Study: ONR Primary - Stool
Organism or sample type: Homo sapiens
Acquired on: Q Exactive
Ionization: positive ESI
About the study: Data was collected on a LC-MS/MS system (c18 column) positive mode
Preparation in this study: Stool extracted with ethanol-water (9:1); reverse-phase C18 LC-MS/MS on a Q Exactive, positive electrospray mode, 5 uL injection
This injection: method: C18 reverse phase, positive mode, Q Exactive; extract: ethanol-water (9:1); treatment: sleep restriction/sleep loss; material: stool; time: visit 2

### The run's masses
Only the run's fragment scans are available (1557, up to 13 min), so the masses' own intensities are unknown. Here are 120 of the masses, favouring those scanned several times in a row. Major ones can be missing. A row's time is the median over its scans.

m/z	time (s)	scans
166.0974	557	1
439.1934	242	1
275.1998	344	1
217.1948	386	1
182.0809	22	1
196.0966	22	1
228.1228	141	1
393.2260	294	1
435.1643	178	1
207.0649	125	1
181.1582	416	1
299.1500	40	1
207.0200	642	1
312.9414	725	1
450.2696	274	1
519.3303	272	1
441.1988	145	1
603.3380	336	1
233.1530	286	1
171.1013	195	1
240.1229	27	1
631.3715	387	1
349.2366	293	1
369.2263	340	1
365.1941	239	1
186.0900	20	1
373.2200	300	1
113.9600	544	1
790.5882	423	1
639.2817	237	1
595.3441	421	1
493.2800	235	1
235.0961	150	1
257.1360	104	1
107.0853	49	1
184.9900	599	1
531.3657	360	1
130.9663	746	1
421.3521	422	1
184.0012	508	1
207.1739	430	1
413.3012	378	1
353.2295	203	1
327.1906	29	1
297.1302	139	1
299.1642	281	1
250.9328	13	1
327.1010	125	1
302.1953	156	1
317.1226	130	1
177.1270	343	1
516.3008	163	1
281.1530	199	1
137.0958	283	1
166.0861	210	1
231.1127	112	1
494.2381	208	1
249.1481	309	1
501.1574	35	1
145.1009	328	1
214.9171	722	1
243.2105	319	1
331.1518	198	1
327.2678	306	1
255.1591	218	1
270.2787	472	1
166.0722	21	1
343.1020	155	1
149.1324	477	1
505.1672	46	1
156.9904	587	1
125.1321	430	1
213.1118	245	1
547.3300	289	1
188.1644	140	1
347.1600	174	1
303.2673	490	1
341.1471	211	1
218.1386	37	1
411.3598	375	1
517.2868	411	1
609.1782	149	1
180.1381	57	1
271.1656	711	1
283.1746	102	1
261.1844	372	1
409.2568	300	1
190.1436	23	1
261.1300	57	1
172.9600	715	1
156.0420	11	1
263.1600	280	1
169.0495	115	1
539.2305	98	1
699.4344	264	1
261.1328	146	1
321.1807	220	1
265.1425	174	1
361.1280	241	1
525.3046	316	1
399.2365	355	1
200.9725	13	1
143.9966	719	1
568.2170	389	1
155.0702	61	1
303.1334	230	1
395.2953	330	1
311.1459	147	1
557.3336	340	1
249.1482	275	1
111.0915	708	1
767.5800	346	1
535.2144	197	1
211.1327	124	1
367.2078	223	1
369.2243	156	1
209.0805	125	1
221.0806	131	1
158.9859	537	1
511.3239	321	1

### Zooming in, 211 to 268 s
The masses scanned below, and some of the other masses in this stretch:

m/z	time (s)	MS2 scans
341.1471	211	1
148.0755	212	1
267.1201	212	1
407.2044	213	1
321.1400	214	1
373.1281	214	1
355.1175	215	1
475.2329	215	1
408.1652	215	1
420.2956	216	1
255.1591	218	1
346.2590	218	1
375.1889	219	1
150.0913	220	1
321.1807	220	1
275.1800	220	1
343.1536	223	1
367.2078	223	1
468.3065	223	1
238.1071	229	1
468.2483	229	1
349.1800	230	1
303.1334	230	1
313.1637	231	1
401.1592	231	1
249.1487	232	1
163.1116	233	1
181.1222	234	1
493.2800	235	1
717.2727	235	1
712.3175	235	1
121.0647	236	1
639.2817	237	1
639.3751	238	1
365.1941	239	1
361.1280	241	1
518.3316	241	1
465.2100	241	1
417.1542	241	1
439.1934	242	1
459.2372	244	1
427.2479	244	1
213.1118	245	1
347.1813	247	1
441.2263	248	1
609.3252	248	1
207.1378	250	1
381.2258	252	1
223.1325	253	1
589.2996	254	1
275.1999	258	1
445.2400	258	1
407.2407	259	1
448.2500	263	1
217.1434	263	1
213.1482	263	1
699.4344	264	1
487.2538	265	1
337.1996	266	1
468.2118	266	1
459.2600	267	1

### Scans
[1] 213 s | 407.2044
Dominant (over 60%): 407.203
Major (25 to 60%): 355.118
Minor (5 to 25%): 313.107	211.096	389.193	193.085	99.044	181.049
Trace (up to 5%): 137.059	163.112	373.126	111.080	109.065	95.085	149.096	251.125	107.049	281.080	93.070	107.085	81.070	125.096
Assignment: Best ion formula, uncertain: C20H32NaO7+. This scan alone may not settle the call.
Peak assignments: 81.070: C6H9+ | 93.070: C7H9+ | 95.085: C7H11+ | 99.044: C5H7O2+ | 107.049: C7H7O+ | 107.085: C8H11+ | 109.065: C7H9O+ | 111.080: C7H11O+ | 125.096: C8H13O+ | 137.059: C8H9O2+ | 149.096: C10H13O+ | 163.112: C11H15O+ | 181.049: C9H9O4+ | 193.085: C11H13O3+ | 211.096: C11H15O4+ (loss of C9H17NaO3) | 251.125: C12H20NaO4+ (loss of C8H12O3) | 389.193: C20H30NaO6+ (loss of H2O) | 407.203: C20H32NaO7+ precursor

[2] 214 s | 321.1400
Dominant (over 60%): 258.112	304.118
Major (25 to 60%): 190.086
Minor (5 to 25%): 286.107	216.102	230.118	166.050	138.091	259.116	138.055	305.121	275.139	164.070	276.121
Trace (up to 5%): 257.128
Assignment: Low-mass fragments fit 138.055 C7H8NO2+.

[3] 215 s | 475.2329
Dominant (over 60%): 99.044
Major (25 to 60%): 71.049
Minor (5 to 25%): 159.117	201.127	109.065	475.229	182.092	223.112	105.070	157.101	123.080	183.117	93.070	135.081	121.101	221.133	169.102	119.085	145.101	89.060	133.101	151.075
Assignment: Best ion formula, uncertain: C26H35O8+.
Peak assignments: 71.049: C4H7O+ | 89.060: C4H9O2+ | 93.070: C7H9+ | 99.044: C5H7O2+ | 105.070: C8H9+ | 109.065: C7H9O+ | 119.085: C9H11+ | 121.101: C9H13+ | 123.080: C8H11O+ | 133.101: C10H13+ | 135.081: C9H11O+ | 145.101: C11H13+ | 151.075: C9H11O2+ | 157.101: C12H13+ | 159.117: C12H15+ | 169.102: C13H13+ | 183.117: C14H15+ | 201.127: C14H17O+ | 221.133: C17H17+ | 223.112: C16H15O+ | 475.229: C26H35O8+ precursor

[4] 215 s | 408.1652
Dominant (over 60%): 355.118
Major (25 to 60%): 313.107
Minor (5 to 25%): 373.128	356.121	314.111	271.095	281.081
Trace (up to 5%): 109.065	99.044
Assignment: Tentatively COc1cc(CCC(=O)O)cc(-c2cc(CCC(=O)O)cc(OC)c2O)c1O (C20H22O8, [M+NH4]+). Likely class: Phenylpropanoic acids.
Peak assignments: 99.044: C5H7O2+ | 109.065: C7H9O+ | 271.095: C16H15O4+ (loss of C4H11NO4) | 281.081: C17H13O4+ | 313.107: C18H17O5+ | 355.118: C20H19O6+ (loss of 2 H2O + NH3) | 373.128: C20H21O7+ (loss of H2O + NH3)
Ranked candidates for C20H22O8 [M+NH4]+: COc1cc(CCC(=O)O)cc(-c2cc(CCC(=O)O)cc(OC)c2O)c1O 61% | not listed 39%

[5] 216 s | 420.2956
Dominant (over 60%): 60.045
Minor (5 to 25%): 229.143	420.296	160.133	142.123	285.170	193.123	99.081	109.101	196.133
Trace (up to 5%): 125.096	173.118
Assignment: Tentative formulas, best first: C21H42NO7+, score 0.89. If right, neutral C21H41NO7, [M+H]+. If C21H42NO7+: peaks explained: 229.143 C12H21O4+, 196.133 C11H18NO2+, 193.123 C12H17O2+, 173.118 C9H17O3+, 160.133 C8H18NO2+, 142.123 C8H16NO+, 125.096 C8H13O+, 109.101 C8H13+, 99.081 C6H11O+, 60.045 C2H6NO+.

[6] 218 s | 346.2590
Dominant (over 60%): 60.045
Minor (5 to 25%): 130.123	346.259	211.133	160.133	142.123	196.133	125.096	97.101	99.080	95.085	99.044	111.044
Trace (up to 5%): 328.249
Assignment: Ion C18H36NO5+, likely [M+H]+ of C18H35NO5; structure open. This scan alone may not settle the call.
Peak assignments: 60.045: C2H6NO+ | 95.085: C7H11+ | 97.101: C7H13+ | 99.044: C5H7O2+ | 99.080: C6H11O+ | 111.044: C6H7O2+ | 125.096: C8H13O+ | 130.123: C7H16NO+ | 142.123: C8H16NO+ | 160.133: C8H18NO2+ (loss of C10H18O3) | 328.249: C18H34NO4+ (loss of H2O) | 346.259: C18H36NO5+ precursor

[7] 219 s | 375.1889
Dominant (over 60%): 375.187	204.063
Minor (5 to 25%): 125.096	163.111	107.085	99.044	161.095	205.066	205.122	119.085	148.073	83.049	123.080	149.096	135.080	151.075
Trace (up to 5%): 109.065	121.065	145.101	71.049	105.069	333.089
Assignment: Best ion formula, uncertain: C18H28N2NaO5+. This ion alone may not settle the call.
Peak assignments: 71.049: C4H7O+ | 83.049: C5H7O+ | 99.044: C5H7O2+ | 105.069: C8H9+ | 107.085: C8H11+ | 109.065: C7H9O+ | 119.085: C9H11+ | 121.065: C8H9O+ | 123.080: C8H11O+ | 125.096: C8H13O+ | 135.080: C9H11O+ | 145.101: C11H13+ | 148.073: C7H11NNaO+ | 149.096: C10H13O+ | 151.075: C9H11O2+ | 161.095: C11H13O+ | 163.111: C11H15O+ | 204.063: C9H11NNaO3+ (loss of C9H17NO2) | 205.122: C13H17O2+ (loss of C5H11N2NaO3) | 375.187: C18H28N2NaO5+ precursor

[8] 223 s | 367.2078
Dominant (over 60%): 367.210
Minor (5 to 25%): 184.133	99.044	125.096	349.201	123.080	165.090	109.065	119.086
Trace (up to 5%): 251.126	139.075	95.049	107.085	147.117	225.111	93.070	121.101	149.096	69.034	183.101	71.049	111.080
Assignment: Best ion formula, uncertain: C18H32NaO6+. This scan alone may not settle the call.
Peak assignments: 69.034: C4H5O+ | 71.049: C4H7O+ | 93.070: C7H9+ | 95.049: C6H7O+ | 99.044: C5H7O2+ | 107.085: C8H11+ | 109.065: C7H9O+ | 111.080: C7H11O+ | 119.086: C9H11+ | 121.101: C9H13+ | 123.080: C8H11O+ | 125.096: C8H13O+ | 139.075: C8H11O2+ | 147.117: C11H15+ | 149.096: C10H13O+ | 183.101: C10H15O3+ (loss of C8H17NaO3) | 225.111: C12H17O4+ | 251.126: C12H20NaO4+ (loss of C6H12O2) | 367.210: C18H32NaO6+ precursor

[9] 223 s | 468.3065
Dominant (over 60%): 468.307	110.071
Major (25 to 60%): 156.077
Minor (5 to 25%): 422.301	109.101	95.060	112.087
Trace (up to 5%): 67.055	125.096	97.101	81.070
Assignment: Ion C24H42N3O6+, likely [M+H]+ of C24H41N3O6; structure open.
Peak assignments: 67.055: C5H7+ | 81.070: C6H9+ | 95.060: C5H7N2+ | 97.101: C7H13+ | 109.101: C8H13+ | 110.071: C5H8N3+ | 112.087: C5H10N3+ | 125.096: C8H13O+ | 156.077: C6H10N3O2+ | 422.301: C23H40N3O4+ (loss of CH2O2) | 468.307: C24H42N3O6+ precursor

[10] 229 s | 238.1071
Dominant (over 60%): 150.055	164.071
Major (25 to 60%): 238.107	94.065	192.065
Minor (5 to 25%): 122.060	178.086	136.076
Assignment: Ion formula C12H16NO4+; adduct and structure open.
Peak assignments: 94.065: C6H8N+ (loss of C6H8O4) | 122.060: C7H8NO+ (loss of C5H8O3) | 136.076: C8H10NO+ (loss of C4H6O3) | 150.055: C8H8NO2+ (loss of C4H8O2) | 164.071: C9H10NO2+ (loss of C3H6O2) | 178.086: C10H12NO2+ (loss of C2H4O2) | 192.065: C10H10NO3+ (loss of C2H6O) | 238.107: C12H16NO4+ precursor

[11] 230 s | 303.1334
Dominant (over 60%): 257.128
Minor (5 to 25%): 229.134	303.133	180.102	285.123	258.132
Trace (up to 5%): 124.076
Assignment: Ion C16H19N2O4+, likely [M+H]+ of C16H18N2O4; structure open.
Peak assignments: 124.076: C7H10NO+ (loss of C9H9NO3) | 180.102: C10H14NO2+ (loss of C6H5NO2) | 229.134: C14H17N2O+ (loss of C2H2O3) | 257.128: C15H17N2O2+ (loss of CH2O2) | 285.123: C16H17N2O3+ (loss of H2O) | 303.133: C16H19N2O4+ precursor
Ranked candidates for C16H18N2O4 [M+H]+: C=CC1=C(C)C(=CC2=C(C)C(CCC(=O)O)C(=O)N2)NC1=O 17% | not listed 83%

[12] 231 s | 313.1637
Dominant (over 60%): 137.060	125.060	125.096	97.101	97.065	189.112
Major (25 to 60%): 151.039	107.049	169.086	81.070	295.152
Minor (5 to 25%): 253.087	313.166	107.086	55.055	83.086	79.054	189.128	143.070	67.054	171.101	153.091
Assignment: Ion formula C16H25O6+; adduct and structure open.
Peak assignments: 55.055: C4H7+ | 67.054: C5H7+ | 79.054: C6H7+ | 81.070: C6H9+ | 83.086: C6H11+ | 97.065: C6H9O+ | 97.101: C7H13+ | 107.049: C7H7O+ | 107.086: C8H11+ | 125.060: C7H9O2+ (loss of C9H16O4) | 125.096: C8H13O+ (loss of C8H12O5) | 137.060: C8H9O2+ (loss of C8H16O4) | 143.070: C7H11O3+ (loss of C9H14O3) | 151.039: C8H7O3+ (loss of C8H18O3) | 153.091: C9H13O2+ (loss of C7H12O4) | 169.086: C9H13O3+ (loss of C7H12O3) | 171.101: C9H15O3+ (loss of C7H10O3) | 189.112: C9H17O4+ (loss of C7H8O2) | 189.128: C13H17O+ (loss of C3H8O5) | 313.166: C16H25O6+ precursor

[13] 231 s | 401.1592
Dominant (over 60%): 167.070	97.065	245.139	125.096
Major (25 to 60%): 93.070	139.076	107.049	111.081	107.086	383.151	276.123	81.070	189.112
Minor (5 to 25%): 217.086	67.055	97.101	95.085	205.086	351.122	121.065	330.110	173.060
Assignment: Ion formula C22H25O7+; adduct and structure open.
Peak assignments: 67.055: C5H7+ | 81.070: C6H9+ | 93.070: C7H9+ | 95.085: C7H11+ | 97.065: C6H9O+ | 97.101: C7H13+ | 107.049: C7H7O+ | 107.086: C8H11+ | 111.081: C7H11O+ | 121.065: C8H9O+ | 125.096: C8H13O+ | 139.076: C8H11O2+ | 167.070: C9H11O3+ | 173.060: C11H9O2+ | 189.112: C9H17O4+ | 205.086: C12H13O3+ (loss of C10H12O4) | 217.086: C13H13O3+ (loss of C9H12O4) | 330.110: C18H18O6+• | 351.122: C21H19O5+

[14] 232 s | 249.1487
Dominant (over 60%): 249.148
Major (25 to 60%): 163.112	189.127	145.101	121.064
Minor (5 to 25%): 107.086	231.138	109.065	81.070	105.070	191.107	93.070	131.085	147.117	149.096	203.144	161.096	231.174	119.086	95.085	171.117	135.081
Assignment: Best ion formula, uncertain: C15H21O3+. This scan alone may not settle the call.
Peak assignments: 81.070: C6H9+ (loss of C9H12O3) | 93.070: C7H9+ (loss of C8H12O3) | 95.085: C7H11+ (loss of C8H10O3) | 105.070: C8H9+ (loss of C7H12O3) | 107.086: C8H11+ (loss of C7H10O3) | 109.065: C7H9O+ (loss of C8H12O2) | 119.086: C9H11+ (loss of C6H10O3) | 121.064: C8H9O+ (loss of C7H12O2) | 131.085: C10H11+ (loss of C5H10O3) | 135.081: C9H11O+ (loss of C6H10O2) | 145.101: C11H13+ (loss of C4H8O3) | 147.117: C11H15+ (loss of C4H6O3) | 149.096: C10H13O+ (loss of C5H8O2) | 161.096: C11H13O+ (loss of C4H8O2) | 163.112: C11H15O+ (loss of C4H6O2) | 171.117: C13H15+ (loss of C2H6O3) | 189.127: C13H17O+ (loss of C2H4O2) | 191.107: C12H15O2+ (loss of C3H6O) | 203.144: C14H19O+ (loss of CH2O2) | 231.138: C15H19O2+ (loss of H2O) | 249.148: C15H21O3+ precursor

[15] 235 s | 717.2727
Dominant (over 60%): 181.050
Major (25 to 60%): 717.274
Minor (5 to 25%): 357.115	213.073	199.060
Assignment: Best ion formula, uncertain: C34H46NaO15+. This ion alone may not settle the call.
Peak assignments: 181.050: C9H9O4+ | 199.060: C9H11O5+ | 213.073: C8H14NaO5+ | 357.115: C14H22NaO9+ | 717.274: C34H46NaO15+ precursor

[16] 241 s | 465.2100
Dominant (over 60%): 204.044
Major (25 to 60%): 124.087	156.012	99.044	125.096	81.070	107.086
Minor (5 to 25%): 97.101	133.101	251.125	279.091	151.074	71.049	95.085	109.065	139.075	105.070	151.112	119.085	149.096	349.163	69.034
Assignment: Low-mass fragments fit 151.112 C10H15O+, 149.096 C10H13O+, 133.101 C10H13+, 125.096 C8H13O+, 124.087 C6H10N3+, 119.085 C9H11+, 109.065 C7H9O+, 107.086 C8H11+, 105.070 C8H9+, 99.044 C5H7O2+, 97.101 C7H13+, 95.085 C7H11+, 81.070 C6H9+, 71.049 C4H7O+, 69.034 C4H5O+.

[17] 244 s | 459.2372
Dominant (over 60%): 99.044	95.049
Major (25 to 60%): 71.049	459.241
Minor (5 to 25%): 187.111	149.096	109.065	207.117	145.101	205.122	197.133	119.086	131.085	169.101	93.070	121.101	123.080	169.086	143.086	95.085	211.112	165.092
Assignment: Best ion formula, uncertain: C26H35O7+.
Peak assignments: 71.049: C4H7O+ | 93.070: C7H9+ | 95.049: C6H7O+ | 95.085: C7H11+ | 99.044: C5H7O2+ | 109.065: C7H9O+ | 119.086: C9H11+ | 121.101: C9H13+ | 123.080: C8H11O+ | 131.085: C10H11+ | 143.086: C11H11+ | 145.101: C11H13+ | 149.096: C10H13O+ | 165.092: C10H13O2+ | 169.086: C9H13O3+ | 169.101: C13H13+ | 187.111: C13H15O+ | 197.133: C15H17+ | 205.122: C13H17O2+ | 207.117: C16H15+ | 211.112: C15H15O+ | 459.241: C26H35O7+ precursor

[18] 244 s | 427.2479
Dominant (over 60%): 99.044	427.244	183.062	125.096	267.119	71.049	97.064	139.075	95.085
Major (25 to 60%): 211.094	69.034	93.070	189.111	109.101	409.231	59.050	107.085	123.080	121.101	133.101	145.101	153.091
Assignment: Low-mass fragments fit 153.091 C9H13O2+, 145.101 C11H13+, 133.101 C10H13+, 123.080 C8H11O+, 121.101 C9H13+, 109.101 C8H13+, 107.085 C8H11+, 99.044 C5H7O2+, 97.064 C6H9O+, 95.085 C7H11+, 93.070 C7H9+, 71.049 C4H7O+, 69.034 C4H5O+, 59.050 C3H7O+.

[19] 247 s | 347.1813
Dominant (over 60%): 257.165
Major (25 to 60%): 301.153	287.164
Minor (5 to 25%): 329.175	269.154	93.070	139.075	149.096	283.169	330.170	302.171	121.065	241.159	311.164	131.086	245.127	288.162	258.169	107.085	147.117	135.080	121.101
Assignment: Low-mass fragments fit 149.096 C10H13O+, 147.117 C11H15+, 135.080 C9H11O+, 131.086 C10H11+, 121.101 C9H13+, 121.065 C8H9O+, 107.085 C8H11+, 93.070 C7H9+.

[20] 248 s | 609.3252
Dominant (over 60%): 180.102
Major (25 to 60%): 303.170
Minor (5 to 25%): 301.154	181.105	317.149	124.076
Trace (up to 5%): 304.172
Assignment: Best ion formula, uncertain: C33H45N4O7+. Likely class: Tetrapyrroles and derivatives.
Peak assignments: 124.076: C7H10NO+ | 180.102: C10H14NO2+ | 301.154: C17H21N2O3+ | 303.170: C17H23N2O3+ | 317.149: C17H21N2O4+

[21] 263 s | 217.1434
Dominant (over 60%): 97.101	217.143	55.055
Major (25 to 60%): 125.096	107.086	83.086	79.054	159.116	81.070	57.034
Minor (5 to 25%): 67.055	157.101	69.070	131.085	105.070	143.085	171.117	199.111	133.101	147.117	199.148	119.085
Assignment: Ion formula C11H21O4+; adduct and structure open.
Peak assignments: 55.055: C4H7+ (loss of C7H14O4) | 57.034: C3H5O+ (loss of C8H16O3) | 67.055: C5H7+ (loss of C6H14O4) | 69.070: C5H9+ (loss of C6H12O4) | 79.054: C6H7+ | 81.070: C6H9+ (loss of C5H12O4) | 83.086: C6H11+ (loss of C5H10O4) | 97.101: C7H13+ (loss of C4H8O4) | 105.070: C8H9+ | 107.086: C8H11+ | 119.085: C9H11+ | 125.096: C8H13O+ (loss of C3H8O3) | 131.085: C10H11+ | 133.101: C10H13+ | 217.143: C11H21O4+ precursor

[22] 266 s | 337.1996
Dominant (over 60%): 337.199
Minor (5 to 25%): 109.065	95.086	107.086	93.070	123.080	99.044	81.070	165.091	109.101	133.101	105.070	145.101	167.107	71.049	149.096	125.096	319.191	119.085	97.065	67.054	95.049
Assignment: Best ion formula, uncertain: C19H29O5+. This ion alone may not settle the call.
Peak assignments: 67.054: C5H7+ | 71.049: C4H7O+ | 81.070: C6H9+ | 93.070: C7H9+ | 95.049: C6H7O+ | 95.086: C7H11+ | 97.065: C6H9O+ | 99.044: C5H7O2+ | 105.070: C8H9+ | 107.086: C8H11+ | 109.065: C7H9O+ | 109.101: C8H13+ | 119.085: C9H11+ | 123.080: C8H11O+ | 125.096: C8H13O+ | 133.101: C10H13+ | 145.101: C11H13+ (loss of C8H16O5) | 149.096: C10H13O+ (loss of C9H16O4) | 165.091: C10H13O2+ (loss of C9H16O3) | 167.107: C10H15O2+ (loss of C9H14O3) | 319.191: C19H27O4+ (loss of H2O) | 337.199: C19H29O5+ precursor

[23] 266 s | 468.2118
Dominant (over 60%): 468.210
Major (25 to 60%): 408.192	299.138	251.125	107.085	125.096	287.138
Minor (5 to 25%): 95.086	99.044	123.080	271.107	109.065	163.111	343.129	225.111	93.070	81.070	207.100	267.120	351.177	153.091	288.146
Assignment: Best ion formula, uncertain: C25H30N3O6+.
Peak assignments: 81.070: C6H9+ | 93.070: C7H9+ | 95.086: C7H11+ | 99.044: C5H7O2+ | 107.085: C8H11+ | 109.065: C7H9O+ | 123.080: C8H11O+ | 125.096: C8H13O+ | 153.091: C9H13O2+ | 163.111: C11H15O+ | 207.100: C10H13N3O2+• | 225.111: C10H15N3O3+• | 251.125: C12H17N3O3+• | 267.120: C12H17N3O4+• | 271.107: C15H15N2O3+ (loss of C10H15NO3) | 287.138: C16H19N2O3+ (loss of C9H11NO3) | 288.146: C16H20N2O3+• | 299.138: C17H19N2O3+ (loss of C8H11NO3) | 343.129: C18H19N2O5+ (loss of C7H11NO) | 351.177: C17H25N3O5+• | 408.192: C23H26N3O4+ (loss of C2H4O2) | 468.210: C25H30N3O6+ precursor

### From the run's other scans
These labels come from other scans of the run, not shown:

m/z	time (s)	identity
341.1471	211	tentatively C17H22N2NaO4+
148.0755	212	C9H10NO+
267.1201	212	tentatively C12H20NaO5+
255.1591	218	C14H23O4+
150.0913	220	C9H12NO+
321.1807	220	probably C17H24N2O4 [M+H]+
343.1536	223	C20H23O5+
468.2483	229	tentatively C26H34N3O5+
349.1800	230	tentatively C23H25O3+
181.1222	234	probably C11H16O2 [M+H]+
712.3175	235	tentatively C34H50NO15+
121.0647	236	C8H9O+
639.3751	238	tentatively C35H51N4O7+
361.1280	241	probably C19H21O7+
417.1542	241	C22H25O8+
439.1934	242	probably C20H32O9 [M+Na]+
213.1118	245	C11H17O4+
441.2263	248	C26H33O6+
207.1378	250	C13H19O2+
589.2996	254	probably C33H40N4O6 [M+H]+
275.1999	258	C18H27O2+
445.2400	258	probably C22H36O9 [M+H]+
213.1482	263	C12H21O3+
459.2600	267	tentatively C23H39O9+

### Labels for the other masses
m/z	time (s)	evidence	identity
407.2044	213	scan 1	tentatively C20H32NaO7+
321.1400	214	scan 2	unassigned
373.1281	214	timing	probably [M+H-H2O]+ of the molecule that gives 408.1652 (C20H22O8)
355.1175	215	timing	probably [M+H-2H2O]+ of the molecule that gives 408.1652 (C20H22O8)
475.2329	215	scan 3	tentatively C26H35O8+
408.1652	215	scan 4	tentatively COc1cc(CCC(=O)O)cc(-c2cc(CCC(=O)O)cc(OC)c2O)c1O, C20H22O8 [M+NH4]+
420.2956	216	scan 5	unassigned
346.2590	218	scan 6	probably C18H35NO5 [M+H]+
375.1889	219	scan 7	tentatively C18H28N2NaO5+
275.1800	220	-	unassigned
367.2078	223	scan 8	tentatively C18H32NaO6+
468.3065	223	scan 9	probably C24H41N3O6 [M+H]+
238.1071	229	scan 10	C12H16NO4+
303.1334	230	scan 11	probably C16H18N2O4 [M+H]+
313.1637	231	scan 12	C16H25O6+
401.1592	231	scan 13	C22H25O7+
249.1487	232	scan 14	tentatively C15H21O3+
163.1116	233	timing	probably [M+H-H2O]+ of the molecule that gives 181.1222 (C11H16O2)
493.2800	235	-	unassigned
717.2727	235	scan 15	tentatively C34H46NaO15+
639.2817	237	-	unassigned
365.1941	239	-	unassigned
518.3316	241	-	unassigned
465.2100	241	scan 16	unassigned
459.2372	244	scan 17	tentatively C26H35O7+
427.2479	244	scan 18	unassigned
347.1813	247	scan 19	unassigned
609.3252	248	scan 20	tentatively C33H45N4O7+
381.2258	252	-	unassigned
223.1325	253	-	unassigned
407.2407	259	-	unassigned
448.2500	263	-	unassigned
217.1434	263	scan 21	C11H21O4+
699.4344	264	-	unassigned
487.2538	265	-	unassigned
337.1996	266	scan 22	tentatively C19H29O5+
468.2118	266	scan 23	tentatively C25H30N3O6+

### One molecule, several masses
- At 215 s, 3 masses probably come from one molecule, tentatively COc1cc(CCC(=O)O)cc(-c2cc(CCC(=O)O)cc(OC)c2O)c1O (C20H22O8): 408.1652 [M+NH4]+, 373.1281 [M+H-H2O]+ and 355.1175 [M+H-2H2O]+.
- At 234 s, 2 masses probably come from one molecule, C11H16O2: 181.1222 [M+H]+ and 163.1116 [M+H-H2O]+.